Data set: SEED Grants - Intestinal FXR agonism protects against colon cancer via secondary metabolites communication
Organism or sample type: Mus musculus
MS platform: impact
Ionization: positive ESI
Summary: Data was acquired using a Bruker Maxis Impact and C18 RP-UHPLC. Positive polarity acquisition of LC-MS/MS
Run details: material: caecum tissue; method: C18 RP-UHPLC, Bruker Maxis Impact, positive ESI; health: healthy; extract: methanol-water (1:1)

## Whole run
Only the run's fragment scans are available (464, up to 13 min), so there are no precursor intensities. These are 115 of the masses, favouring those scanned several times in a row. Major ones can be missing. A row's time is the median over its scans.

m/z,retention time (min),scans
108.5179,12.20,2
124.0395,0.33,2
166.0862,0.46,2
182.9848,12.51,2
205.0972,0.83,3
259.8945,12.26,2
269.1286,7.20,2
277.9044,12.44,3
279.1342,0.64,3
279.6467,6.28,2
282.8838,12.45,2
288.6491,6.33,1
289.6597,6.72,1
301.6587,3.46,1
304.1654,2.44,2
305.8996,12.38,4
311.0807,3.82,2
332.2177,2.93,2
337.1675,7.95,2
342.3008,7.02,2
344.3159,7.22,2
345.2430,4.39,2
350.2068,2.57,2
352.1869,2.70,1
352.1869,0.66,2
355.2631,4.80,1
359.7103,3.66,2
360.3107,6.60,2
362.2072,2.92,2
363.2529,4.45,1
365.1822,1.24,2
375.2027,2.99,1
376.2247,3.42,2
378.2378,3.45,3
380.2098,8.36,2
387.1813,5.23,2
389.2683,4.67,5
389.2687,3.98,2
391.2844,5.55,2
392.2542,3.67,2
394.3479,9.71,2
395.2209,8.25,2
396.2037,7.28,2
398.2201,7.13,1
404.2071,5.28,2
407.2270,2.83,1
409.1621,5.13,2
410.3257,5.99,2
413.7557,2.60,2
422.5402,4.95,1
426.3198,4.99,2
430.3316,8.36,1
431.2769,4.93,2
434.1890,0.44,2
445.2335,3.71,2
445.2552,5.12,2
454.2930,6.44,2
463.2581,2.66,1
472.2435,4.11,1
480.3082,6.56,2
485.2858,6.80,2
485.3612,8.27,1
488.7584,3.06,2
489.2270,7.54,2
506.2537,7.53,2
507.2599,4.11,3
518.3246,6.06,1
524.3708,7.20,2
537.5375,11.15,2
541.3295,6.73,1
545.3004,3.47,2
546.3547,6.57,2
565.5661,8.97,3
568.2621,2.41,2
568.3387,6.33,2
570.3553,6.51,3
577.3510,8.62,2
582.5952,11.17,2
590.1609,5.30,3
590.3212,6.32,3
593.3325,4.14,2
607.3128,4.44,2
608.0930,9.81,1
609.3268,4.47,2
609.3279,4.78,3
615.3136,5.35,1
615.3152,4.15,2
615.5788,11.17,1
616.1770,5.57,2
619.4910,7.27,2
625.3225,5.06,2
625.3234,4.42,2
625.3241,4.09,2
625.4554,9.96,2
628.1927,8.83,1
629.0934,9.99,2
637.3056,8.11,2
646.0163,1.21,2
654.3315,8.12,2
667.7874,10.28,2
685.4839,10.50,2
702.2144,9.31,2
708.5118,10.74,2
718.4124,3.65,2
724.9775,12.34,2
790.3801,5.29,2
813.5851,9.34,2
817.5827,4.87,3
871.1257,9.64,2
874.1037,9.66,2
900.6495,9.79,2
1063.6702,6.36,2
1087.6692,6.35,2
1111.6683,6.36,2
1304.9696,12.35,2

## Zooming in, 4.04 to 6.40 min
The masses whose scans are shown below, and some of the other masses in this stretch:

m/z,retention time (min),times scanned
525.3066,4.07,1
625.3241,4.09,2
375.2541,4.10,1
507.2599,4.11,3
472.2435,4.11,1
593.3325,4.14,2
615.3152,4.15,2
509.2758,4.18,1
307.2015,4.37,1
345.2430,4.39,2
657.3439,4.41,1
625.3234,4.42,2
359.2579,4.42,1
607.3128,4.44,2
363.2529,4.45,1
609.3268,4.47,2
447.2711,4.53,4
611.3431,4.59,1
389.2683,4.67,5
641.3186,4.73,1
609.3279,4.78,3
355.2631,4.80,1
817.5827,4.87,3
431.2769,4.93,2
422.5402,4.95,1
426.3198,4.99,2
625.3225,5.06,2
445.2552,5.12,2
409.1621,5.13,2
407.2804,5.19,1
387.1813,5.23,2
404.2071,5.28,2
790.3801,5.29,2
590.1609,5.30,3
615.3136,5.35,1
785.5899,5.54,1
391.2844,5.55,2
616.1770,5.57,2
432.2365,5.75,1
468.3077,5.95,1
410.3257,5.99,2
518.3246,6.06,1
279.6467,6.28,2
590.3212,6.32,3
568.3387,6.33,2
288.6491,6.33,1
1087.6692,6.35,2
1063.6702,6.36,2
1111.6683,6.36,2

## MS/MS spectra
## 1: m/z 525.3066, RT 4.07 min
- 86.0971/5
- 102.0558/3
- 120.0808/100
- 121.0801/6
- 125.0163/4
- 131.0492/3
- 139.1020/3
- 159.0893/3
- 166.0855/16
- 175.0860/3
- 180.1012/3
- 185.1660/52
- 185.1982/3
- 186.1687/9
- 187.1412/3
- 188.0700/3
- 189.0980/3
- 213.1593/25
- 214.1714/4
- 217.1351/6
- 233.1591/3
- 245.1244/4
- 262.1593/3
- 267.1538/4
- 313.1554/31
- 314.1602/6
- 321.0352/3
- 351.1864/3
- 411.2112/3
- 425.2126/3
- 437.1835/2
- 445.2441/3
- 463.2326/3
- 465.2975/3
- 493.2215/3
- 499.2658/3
C29H41N4O5+; most likely C29H40N4O5 as [M+H]+. No structure assigned. Estimated probability 0.78.
Assigned peaks: 86.0971 C5H12N+; 120.0808 C8H10N+; 166.0855 C9H12NO2+; 213.1593 C11H21N2O2+; 313.1554 C18H21N2O3+

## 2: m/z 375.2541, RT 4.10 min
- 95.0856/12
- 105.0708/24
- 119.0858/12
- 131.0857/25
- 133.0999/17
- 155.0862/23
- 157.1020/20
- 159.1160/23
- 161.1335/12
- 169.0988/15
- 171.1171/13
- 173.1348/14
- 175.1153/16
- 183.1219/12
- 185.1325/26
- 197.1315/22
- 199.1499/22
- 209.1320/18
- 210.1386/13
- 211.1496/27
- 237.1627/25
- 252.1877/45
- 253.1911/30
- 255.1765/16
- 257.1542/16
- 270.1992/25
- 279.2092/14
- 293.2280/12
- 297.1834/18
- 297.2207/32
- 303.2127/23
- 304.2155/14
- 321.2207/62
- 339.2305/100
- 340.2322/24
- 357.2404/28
Best ion formula, uncertain: C23H35O4+.

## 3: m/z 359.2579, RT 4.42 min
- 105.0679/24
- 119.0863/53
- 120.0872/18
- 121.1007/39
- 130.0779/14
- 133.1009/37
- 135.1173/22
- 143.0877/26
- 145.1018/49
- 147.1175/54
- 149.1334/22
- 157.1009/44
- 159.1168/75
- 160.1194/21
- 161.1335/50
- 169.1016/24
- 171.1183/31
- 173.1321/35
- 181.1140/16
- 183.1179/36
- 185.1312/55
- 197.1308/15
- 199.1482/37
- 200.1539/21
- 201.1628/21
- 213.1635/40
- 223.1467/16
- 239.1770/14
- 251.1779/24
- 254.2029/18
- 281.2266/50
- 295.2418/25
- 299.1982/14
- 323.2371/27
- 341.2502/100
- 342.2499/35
The ion is C23H35O3+. Estimated probability 0.99.
Assigned peaks: 119.0863 C9H11+; 121.1007 C9H13+; 130.0779 C10H10+•; 133.1009 C10H13+; 135.1173 C10H15+; 145.1018 C11H13+; 147.1175 C11H15+; 149.1334 C11H17+; 157.1009 C12H13+; 159.1168 C12H15+; 161.1335 C12H17+; 169.1016 C13H13+; 173.1321 C13H17+; 183.1179 C14H15+; 199.1482 C15H19+; 213.1635 C16H21+; 254.2029 C19H26+•; 281.2266 C21H29+ (C2H6O3 lost); 295.2418 C22H31+ (CH2O2 + H2O lost); 323.2371 C23H31O+ (2 H2O lost)

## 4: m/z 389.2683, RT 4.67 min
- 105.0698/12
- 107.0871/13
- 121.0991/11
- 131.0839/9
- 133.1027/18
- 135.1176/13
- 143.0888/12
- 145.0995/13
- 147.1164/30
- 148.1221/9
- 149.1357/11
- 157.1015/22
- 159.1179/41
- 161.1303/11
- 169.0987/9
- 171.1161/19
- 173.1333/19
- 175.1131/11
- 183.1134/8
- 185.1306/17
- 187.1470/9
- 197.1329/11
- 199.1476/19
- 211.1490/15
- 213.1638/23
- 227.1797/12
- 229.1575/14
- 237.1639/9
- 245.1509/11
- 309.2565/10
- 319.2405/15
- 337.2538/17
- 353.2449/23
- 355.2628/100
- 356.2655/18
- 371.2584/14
The ion is C24H37O4+.

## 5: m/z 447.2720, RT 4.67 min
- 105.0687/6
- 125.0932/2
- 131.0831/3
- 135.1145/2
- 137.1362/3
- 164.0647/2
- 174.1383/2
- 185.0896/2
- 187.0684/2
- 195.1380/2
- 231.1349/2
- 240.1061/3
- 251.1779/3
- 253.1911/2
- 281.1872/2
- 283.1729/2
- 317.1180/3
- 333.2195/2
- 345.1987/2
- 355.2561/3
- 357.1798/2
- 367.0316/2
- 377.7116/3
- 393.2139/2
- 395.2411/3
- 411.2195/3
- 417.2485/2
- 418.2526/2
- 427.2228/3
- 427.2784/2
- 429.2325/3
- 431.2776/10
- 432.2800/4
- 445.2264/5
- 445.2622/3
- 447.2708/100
Best ion formula, uncertain: C24H40NaO6+.

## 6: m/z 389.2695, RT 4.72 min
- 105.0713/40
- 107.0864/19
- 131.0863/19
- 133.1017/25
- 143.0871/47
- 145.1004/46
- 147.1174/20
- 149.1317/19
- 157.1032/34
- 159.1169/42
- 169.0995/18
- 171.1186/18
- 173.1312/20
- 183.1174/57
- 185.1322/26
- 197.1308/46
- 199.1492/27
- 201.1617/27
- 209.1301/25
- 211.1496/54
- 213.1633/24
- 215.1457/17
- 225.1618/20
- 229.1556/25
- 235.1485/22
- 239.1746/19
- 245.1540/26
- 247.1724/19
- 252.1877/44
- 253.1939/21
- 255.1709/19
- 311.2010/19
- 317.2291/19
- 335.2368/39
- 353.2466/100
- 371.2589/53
Likely CC(CCC(=O)O)C1CCC2C3C(O)C(O)C4CC(O)CCC4(C)C3CC(O)C12C or a close isomer (C24H40O6, [M+H-2H2O]+).

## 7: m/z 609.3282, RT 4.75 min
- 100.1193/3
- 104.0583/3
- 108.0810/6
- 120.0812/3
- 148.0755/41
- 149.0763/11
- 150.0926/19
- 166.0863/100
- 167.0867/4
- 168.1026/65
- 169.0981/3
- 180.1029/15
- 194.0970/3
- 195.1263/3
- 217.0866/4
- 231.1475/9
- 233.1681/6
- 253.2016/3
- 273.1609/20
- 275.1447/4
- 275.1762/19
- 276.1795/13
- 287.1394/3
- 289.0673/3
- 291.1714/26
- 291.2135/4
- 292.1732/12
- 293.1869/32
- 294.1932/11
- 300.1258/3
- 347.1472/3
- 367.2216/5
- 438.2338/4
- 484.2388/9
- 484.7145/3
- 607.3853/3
C33H45N4O7+; most likely C33H44N4O7 as [M+H]+. No structure assigned. Estimated probability 0.86. Likely class: Tetrapyrroles and derivatives.
Structure candidates for C33H44N4O7 [M+H]+, most likely first: CCC1=C(C)C(Cc2[nH]c(Cc3[nH]c(CC4NC(=O)C(C)=C4CCO)c(C)c3CCC(=O)O)c(CCC(=O)O)c2C)NC1=O, p=10%; not listed, p=90%
Assigned peaks: 108.0810 C7H10N+; 148.0755 C9H10NO+; 166.0863 C9H12NO2+; 168.1026 C9H14NO2+; 180.1029 C10H14NO2+; 273.1609 C16H21N2O2+; 275.1762 C16H23N2O2+; 291.1714 C16H23N2O3+; 293.1869 C16H25N2O3+; 367.2216 C19H31N2O5+

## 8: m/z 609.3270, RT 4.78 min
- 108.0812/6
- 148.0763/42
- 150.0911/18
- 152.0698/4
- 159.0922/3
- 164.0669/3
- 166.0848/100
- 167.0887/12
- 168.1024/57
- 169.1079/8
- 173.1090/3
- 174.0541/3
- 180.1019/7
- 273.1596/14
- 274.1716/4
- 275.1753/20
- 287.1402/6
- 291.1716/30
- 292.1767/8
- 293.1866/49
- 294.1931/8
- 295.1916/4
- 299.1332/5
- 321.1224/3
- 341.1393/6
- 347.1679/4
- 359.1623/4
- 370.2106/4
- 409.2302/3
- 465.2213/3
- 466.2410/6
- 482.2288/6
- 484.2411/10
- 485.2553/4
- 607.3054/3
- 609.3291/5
C33H45N4O7+; most likely C33H44N4O7 as [M+H]+. No structure assigned. Estimated probability 0.86. Likely class: Tetrapyrroles and derivatives.
Structure candidates for C33H44N4O7 [M+H]+, most likely first: CCC1=C(C)C(Cc2[nH]c(Cc3[nH]c(CC4NC(=O)C(C)=C4CCO)c(C)c3CCC(=O)O)c(CCC(=O)O)c2C)NC1=O, p=10%; not listed, p=90%
Assigned peaks: 108.0812 C7H10N+; 148.0763 C9H10NO+; 150.0911 C9H12NO+; 166.0848 C7H10N4O+•; 168.1024 C9H14NO2+; 180.1019 C10H14NO2+; 273.1596 C16H21N2O2+; 275.1753 C16H23N2O2+; 287.1402 C16H19N2O3+; 293.1866 C16H25N2O3+; 341.1393 C20H21O5+; 482.2288 C26H32N3O6+; 609.3291 C33H45N4O7+ (precursor)

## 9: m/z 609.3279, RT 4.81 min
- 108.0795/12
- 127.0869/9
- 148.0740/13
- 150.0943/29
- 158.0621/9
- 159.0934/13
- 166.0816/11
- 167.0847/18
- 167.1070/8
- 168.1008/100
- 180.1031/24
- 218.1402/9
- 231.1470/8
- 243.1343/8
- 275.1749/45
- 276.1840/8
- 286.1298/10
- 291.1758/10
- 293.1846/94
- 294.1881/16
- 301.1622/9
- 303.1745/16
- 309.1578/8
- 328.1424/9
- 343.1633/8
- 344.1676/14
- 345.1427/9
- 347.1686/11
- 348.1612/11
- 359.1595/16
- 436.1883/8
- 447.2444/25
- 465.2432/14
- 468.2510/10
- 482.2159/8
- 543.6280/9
C33H45N4O7+; most likely C33H44N4O7 as [M+H]+. No structure assigned. This scan alone may not settle the call. Estimated probability 0.81.
Assigned peaks: 127.0869 C6H11N2O+; 166.0816 C4H12N3O4+; 167.0847 C13H11+; 167.1070 C10H15O2+; 168.1008 C7H12N4O+•; 243.1343 C11H19N2O4+; 275.1749 C16H23N2O2+; 303.1745 C22H23O+; 347.1686 C14H25N3O7+•; 359.1595 C19H23N2O5+; 447.2444 C31H31N2O+

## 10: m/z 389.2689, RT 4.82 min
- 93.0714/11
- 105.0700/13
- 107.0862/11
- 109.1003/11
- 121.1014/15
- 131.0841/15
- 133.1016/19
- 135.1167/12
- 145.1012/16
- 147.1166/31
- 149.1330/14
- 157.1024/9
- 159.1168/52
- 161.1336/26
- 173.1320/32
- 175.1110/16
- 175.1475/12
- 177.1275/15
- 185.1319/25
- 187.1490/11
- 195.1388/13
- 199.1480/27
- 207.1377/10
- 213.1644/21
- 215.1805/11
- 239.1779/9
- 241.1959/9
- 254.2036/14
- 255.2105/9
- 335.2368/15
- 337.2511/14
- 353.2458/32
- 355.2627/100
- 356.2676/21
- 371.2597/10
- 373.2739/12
The ion is C24H37O4+. Estimated probability 0.99.
Assigned peaks: 105.0700 C8H9+; 107.0862 C8H11+; 109.1003 C8H13+; 121.1014 C9H13+; 133.1016 C10H13+; 135.1167 C10H15+; 145.1012 C11H13+; 147.1166 C11H15+; 149.1330 C11H17+; 159.1168 C12H15+; 173.1320 C13H17+; 175.1110 C12H15O+; 175.1475 C13H19+; 177.1275 C12H17O+; 185.1319 C14H17+; 187.1490 C14H19+; 195.1388 C12H19O2+; 199.1480 C15H19+; 207.1377 C13H19O2+; 213.1644 C16H21+; 241.1959 C18H25+; 254.2036 C19H26+•; 255.2105 C19H27+; 335.2368 C24H31O+ (3 H2O lost)

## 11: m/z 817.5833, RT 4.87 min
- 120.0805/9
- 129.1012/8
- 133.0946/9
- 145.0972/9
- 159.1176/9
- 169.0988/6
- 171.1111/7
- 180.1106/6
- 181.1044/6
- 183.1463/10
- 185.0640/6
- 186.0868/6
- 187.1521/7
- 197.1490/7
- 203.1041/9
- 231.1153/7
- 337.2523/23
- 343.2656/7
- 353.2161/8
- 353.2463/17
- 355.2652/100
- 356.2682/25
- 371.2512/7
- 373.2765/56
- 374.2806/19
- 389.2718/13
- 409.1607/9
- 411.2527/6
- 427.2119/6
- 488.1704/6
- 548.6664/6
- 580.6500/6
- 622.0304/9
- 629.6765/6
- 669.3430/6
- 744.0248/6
Best ion formula, uncertain: C48H81O10+.

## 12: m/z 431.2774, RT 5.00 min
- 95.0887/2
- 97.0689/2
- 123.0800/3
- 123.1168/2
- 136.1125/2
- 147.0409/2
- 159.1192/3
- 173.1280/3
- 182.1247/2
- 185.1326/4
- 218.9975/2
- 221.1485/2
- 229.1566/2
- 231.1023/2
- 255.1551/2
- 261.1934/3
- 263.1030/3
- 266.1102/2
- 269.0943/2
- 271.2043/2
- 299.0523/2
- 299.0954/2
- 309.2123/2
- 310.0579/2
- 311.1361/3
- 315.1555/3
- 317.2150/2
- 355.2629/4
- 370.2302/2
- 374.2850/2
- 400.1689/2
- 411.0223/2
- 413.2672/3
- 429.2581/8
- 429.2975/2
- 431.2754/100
The ion is C24H40NaO5+. This scan alone may not settle the call.

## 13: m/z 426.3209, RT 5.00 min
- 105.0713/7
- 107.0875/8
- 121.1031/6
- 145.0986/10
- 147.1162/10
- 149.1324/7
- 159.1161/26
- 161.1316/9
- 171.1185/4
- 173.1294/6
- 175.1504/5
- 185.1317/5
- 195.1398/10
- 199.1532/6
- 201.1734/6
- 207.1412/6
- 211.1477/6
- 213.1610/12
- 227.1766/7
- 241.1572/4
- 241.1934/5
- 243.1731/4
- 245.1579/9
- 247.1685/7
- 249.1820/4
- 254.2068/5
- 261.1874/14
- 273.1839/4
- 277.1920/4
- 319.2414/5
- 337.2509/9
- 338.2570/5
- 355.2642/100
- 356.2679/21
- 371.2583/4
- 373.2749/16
Likely cholic acid, CC(CCC(=O)O)C1CCC2C3C(O)CC4CC(O)CCC4(C)C3CC(O)C12C or a close isomer (C24H40O5, [M+NH4]+). Estimated probability 0.89.
Structure candidates for C24H40O5 [M+NH4]+, most likely first: cholic acid, CC(CCC(=O)O)C1CCC2C3C(O)CC4CC(O)CCC4(C)C3CC(O)C12C, p=38%; 1beta,3alpha,7alpha-Trihydroxy-5beta-cholan-24-oic Acid, CC(CCC(=O)O)C1CCC2C3C(O)CC4CC(O)CC(O)C4(C)C3CCC12C, p=15%; Muricholic acid, CC(CCC(=O)O)C1CCC2C3C(O)C(O)C4CC(O)CCC4(C)C3CCC12C, p=12%; avicholic acid, CC(CCC(=O)O)C1C(O)CC2C3C(O)CC4CC(O)CCC4(C)C3CCC21C, p=4%; not listed, p=31%
Assigned peaks: 147.1162 C11H15+; 149.1324 C11H17+; 159.1161 C12H15+; 161.1316 C12H17+; 185.1317 C14H17+; 211.1477 C16H19+; 355.2642 C24H35O2+; 373.2749 C24H37O3+ (2 H2O + NH3 lost)

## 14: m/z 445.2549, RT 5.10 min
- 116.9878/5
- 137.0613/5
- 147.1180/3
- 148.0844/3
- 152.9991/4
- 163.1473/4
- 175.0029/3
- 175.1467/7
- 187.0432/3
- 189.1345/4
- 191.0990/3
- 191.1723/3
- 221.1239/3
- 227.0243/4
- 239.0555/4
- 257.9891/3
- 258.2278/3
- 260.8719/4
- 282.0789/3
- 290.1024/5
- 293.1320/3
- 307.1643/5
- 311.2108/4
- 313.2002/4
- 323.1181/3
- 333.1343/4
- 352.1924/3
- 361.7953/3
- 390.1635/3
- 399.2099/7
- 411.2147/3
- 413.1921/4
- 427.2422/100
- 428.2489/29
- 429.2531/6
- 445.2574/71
Best ion formula, uncertain: C24H38NaO6+. This scan alone may not settle the call.

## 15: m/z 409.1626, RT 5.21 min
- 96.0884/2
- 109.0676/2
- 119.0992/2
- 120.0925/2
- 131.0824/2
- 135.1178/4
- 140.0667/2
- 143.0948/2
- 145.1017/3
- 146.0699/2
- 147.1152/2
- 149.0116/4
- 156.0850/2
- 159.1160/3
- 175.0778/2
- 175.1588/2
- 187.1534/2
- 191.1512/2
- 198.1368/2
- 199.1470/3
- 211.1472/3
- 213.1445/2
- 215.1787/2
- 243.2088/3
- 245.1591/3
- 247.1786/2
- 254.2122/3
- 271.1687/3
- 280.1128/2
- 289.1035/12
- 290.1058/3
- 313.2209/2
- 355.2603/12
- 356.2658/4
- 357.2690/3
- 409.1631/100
Best ion formula, uncertain: C22H26NaO6+. This scan alone may not settle the call.

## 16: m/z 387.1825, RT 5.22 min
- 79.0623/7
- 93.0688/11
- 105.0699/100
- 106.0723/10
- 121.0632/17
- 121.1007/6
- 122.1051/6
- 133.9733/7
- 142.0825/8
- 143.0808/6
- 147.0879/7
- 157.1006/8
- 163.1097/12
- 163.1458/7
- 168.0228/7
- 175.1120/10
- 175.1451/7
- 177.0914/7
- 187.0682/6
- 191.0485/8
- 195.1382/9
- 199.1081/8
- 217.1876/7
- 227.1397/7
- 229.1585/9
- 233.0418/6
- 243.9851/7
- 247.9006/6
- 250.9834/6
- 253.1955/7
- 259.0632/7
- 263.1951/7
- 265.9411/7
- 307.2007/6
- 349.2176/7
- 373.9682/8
Fragments with one fitting formula: 157.1006 C12H13+, 121.1007 C9H13+, 105.0699 C8H9+. Formula: undetermined. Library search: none.

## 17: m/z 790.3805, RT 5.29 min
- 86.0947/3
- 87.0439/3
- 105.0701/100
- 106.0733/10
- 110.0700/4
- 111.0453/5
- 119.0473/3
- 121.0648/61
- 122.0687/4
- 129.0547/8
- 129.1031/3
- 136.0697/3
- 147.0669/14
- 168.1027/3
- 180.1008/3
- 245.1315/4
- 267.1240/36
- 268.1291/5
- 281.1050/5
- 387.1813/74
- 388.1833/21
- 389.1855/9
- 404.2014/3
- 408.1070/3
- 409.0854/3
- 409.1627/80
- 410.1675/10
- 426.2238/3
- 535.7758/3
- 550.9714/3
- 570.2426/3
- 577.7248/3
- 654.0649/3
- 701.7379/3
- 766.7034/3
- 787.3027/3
Best ion formula, uncertain: C44H56NO12+. Another ion of the same compound would help confirm this. Estimated probability 0.53.
Assigned peaks: 105.0701 C8H9+; 121.0648 C8H9O+; 129.0547 C6H9O3+; 387.1813 C22H27O6+

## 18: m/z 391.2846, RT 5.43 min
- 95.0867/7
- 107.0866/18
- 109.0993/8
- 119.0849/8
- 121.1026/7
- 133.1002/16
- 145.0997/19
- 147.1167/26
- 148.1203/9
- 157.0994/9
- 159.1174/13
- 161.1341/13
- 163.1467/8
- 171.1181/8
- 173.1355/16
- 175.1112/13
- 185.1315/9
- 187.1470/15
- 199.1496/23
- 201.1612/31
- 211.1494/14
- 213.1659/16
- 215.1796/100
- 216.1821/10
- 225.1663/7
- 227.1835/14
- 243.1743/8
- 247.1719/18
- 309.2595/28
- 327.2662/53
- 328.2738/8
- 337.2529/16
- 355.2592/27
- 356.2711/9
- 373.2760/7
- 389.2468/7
The ion is C24H39O4+. This scan alone may not settle the call.

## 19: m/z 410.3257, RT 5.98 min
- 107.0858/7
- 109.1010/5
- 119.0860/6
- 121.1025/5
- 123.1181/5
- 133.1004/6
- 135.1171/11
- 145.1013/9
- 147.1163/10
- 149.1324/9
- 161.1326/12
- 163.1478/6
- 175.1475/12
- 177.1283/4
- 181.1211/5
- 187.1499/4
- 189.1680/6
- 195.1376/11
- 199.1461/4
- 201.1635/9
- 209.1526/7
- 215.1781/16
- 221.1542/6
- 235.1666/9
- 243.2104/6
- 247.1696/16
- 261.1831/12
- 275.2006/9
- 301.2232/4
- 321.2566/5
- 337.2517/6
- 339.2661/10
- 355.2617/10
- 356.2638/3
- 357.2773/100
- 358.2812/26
The ion is C24H44NO4+.

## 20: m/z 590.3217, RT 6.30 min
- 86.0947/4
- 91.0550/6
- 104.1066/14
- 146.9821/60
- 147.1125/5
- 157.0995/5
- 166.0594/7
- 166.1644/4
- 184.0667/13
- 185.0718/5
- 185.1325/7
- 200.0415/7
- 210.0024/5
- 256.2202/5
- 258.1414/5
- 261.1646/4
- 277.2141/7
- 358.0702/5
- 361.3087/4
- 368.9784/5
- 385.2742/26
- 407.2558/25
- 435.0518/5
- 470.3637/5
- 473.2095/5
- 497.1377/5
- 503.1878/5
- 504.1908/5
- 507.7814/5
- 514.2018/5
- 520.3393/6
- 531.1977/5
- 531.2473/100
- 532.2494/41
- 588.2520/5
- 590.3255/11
Tentatively the lipid LPC 22:6 (C30H50NO7P, [M+Na]+). Estimated probability 0.59.
Assigned peaks: 91.0550 C7H7+; 104.1066 C5H14NO+; 146.9821 C2H5NaO4P+; 185.1325 C14H17+; 261.1646 C20H21+; 277.2141 C16H30NaO2+; 361.3087 C22H42NaO2+; 385.2742 C25H37O3+; 531.2473 C27H41NaO7P+ (C3H9N lost); 590.3255 C30H50NNaO7P+ (precursor)

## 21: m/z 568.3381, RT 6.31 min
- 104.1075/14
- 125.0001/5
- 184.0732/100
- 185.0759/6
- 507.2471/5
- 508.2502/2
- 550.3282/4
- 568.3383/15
Comes out with scan 20, and the two masses fit one molecule, C30H50NO7P, as [M+Na]+ there and [M+H]+ here. Level 3: LPC 22:6 | C30H50NO7P | [M+H]+.
Assigned peaks: 104.1075 C5H14NO+; 125.0001 C2H6O4P+; 184.0732 C5H15NO4P+; 550.3282 C30H49NO6P+ (H2O lost); 568.3383 C30H51NO7P+ (precursor)

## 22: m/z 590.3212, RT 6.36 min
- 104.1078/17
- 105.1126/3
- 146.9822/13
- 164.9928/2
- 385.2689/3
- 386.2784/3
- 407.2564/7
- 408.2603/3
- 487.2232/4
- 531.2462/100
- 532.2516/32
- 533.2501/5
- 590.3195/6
Elutes with scan 21, and the two masses fit one molecule, C30H50NO7P, as [M+H]+ there and [M+Na]+ here. That would make the ion C30H50NNaO7P+.

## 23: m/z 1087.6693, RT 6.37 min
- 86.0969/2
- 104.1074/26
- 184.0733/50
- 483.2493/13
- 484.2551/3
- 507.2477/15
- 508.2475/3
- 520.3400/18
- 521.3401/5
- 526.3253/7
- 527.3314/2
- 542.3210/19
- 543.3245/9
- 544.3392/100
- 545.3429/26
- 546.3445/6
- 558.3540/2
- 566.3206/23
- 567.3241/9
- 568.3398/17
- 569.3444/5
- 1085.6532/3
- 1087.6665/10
The ion is C56H101N2O14P2+. Much of the strong signal is not assigned to this ion.

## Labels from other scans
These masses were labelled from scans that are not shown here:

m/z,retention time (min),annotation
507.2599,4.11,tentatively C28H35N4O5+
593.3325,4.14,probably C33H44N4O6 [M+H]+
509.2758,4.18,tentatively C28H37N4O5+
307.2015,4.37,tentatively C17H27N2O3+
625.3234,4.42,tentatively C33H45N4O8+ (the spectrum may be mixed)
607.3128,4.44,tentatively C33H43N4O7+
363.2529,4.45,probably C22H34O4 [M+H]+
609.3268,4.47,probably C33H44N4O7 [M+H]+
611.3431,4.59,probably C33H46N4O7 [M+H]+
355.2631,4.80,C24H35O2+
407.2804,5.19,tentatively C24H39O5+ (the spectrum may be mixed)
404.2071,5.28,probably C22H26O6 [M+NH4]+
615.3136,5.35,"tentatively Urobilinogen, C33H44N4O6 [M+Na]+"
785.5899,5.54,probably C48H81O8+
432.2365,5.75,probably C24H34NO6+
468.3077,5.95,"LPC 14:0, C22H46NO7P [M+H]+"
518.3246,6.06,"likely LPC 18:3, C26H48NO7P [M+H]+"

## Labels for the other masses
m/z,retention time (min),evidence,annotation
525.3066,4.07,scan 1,probably C29H40N4O5 [M+H]+
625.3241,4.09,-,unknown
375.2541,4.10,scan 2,tentatively C23H35O4+
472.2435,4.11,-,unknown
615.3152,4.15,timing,probably [M+Na]+ of the molecule that gives 593.3325 (C33H44N4O6)
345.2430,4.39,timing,probably [M+H-H2O]+ of the molecule that gives 363.2529 (C22H34O4)
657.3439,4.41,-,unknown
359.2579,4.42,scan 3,C23H35O3+
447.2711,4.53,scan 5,tentatively C24H40NaO6+
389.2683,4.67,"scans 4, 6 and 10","likely CC(CCC(=O)O)C1CCC2C3C(O)C(O)C4CC(O)CCC4(C)C3CC(O)C12C or an isomer, C24H40O6 [M+H-2H2O]+"
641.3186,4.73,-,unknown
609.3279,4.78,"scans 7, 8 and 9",probably C33H44N4O7 [M+H]+
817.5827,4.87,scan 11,tentatively C48H81O10+
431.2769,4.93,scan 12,probably C24H40NaO5+
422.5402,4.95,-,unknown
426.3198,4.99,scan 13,"likely cholic acid or an isomer, C24H40O5 [M+NH4]+"
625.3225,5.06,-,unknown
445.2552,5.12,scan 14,tentatively C24H38NaO6+
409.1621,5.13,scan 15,tentatively C22H26NaO6+
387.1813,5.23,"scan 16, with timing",probably [M+H]+ of the molecule that gives 404.2071 (C22H26O6)
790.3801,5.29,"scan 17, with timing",probably [2M+NH4]+ of the molecule that gives 404.2071 (C22H26O6)
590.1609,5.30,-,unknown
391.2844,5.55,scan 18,probably C24H39O4+
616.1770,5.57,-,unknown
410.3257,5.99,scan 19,probably C24H44NO4+
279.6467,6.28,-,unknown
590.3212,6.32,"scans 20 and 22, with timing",probably [M+Na]+ of the molecule that gives 568.3387 (LPC 22:6)
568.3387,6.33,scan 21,"LPC 22:6, C30H50NO7P [M+H]+"
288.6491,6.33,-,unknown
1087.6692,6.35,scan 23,probably C56H101N2O14P2+ (the spectrum may be mixed)
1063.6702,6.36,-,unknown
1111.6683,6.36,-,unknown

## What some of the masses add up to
- At 4.14 min, 2 masses probably come from one molecule, C33H44N4O6: 593.3325 [M+H]+ and 615.3152 [M+Na]+.
- At 4.45 min, 2 masses probably come from one molecule, C22H34O4: 363.2529 [M+H]+ and 345.2430 [M+H-H2O]+.
- At 5.28 min, 3 masses probably come from one molecule, C22H26O6: 404.2071 [M+NH4]+, 387.1813 [M+H]+ and 790.3801 [2M+NH4]+.
- At 6.33 min, 2 masses probably come from one molecule, LPC 22:6 (C30H50NO7P): 568.3387 [M+H]+ and 590.3212 [M+Na]+.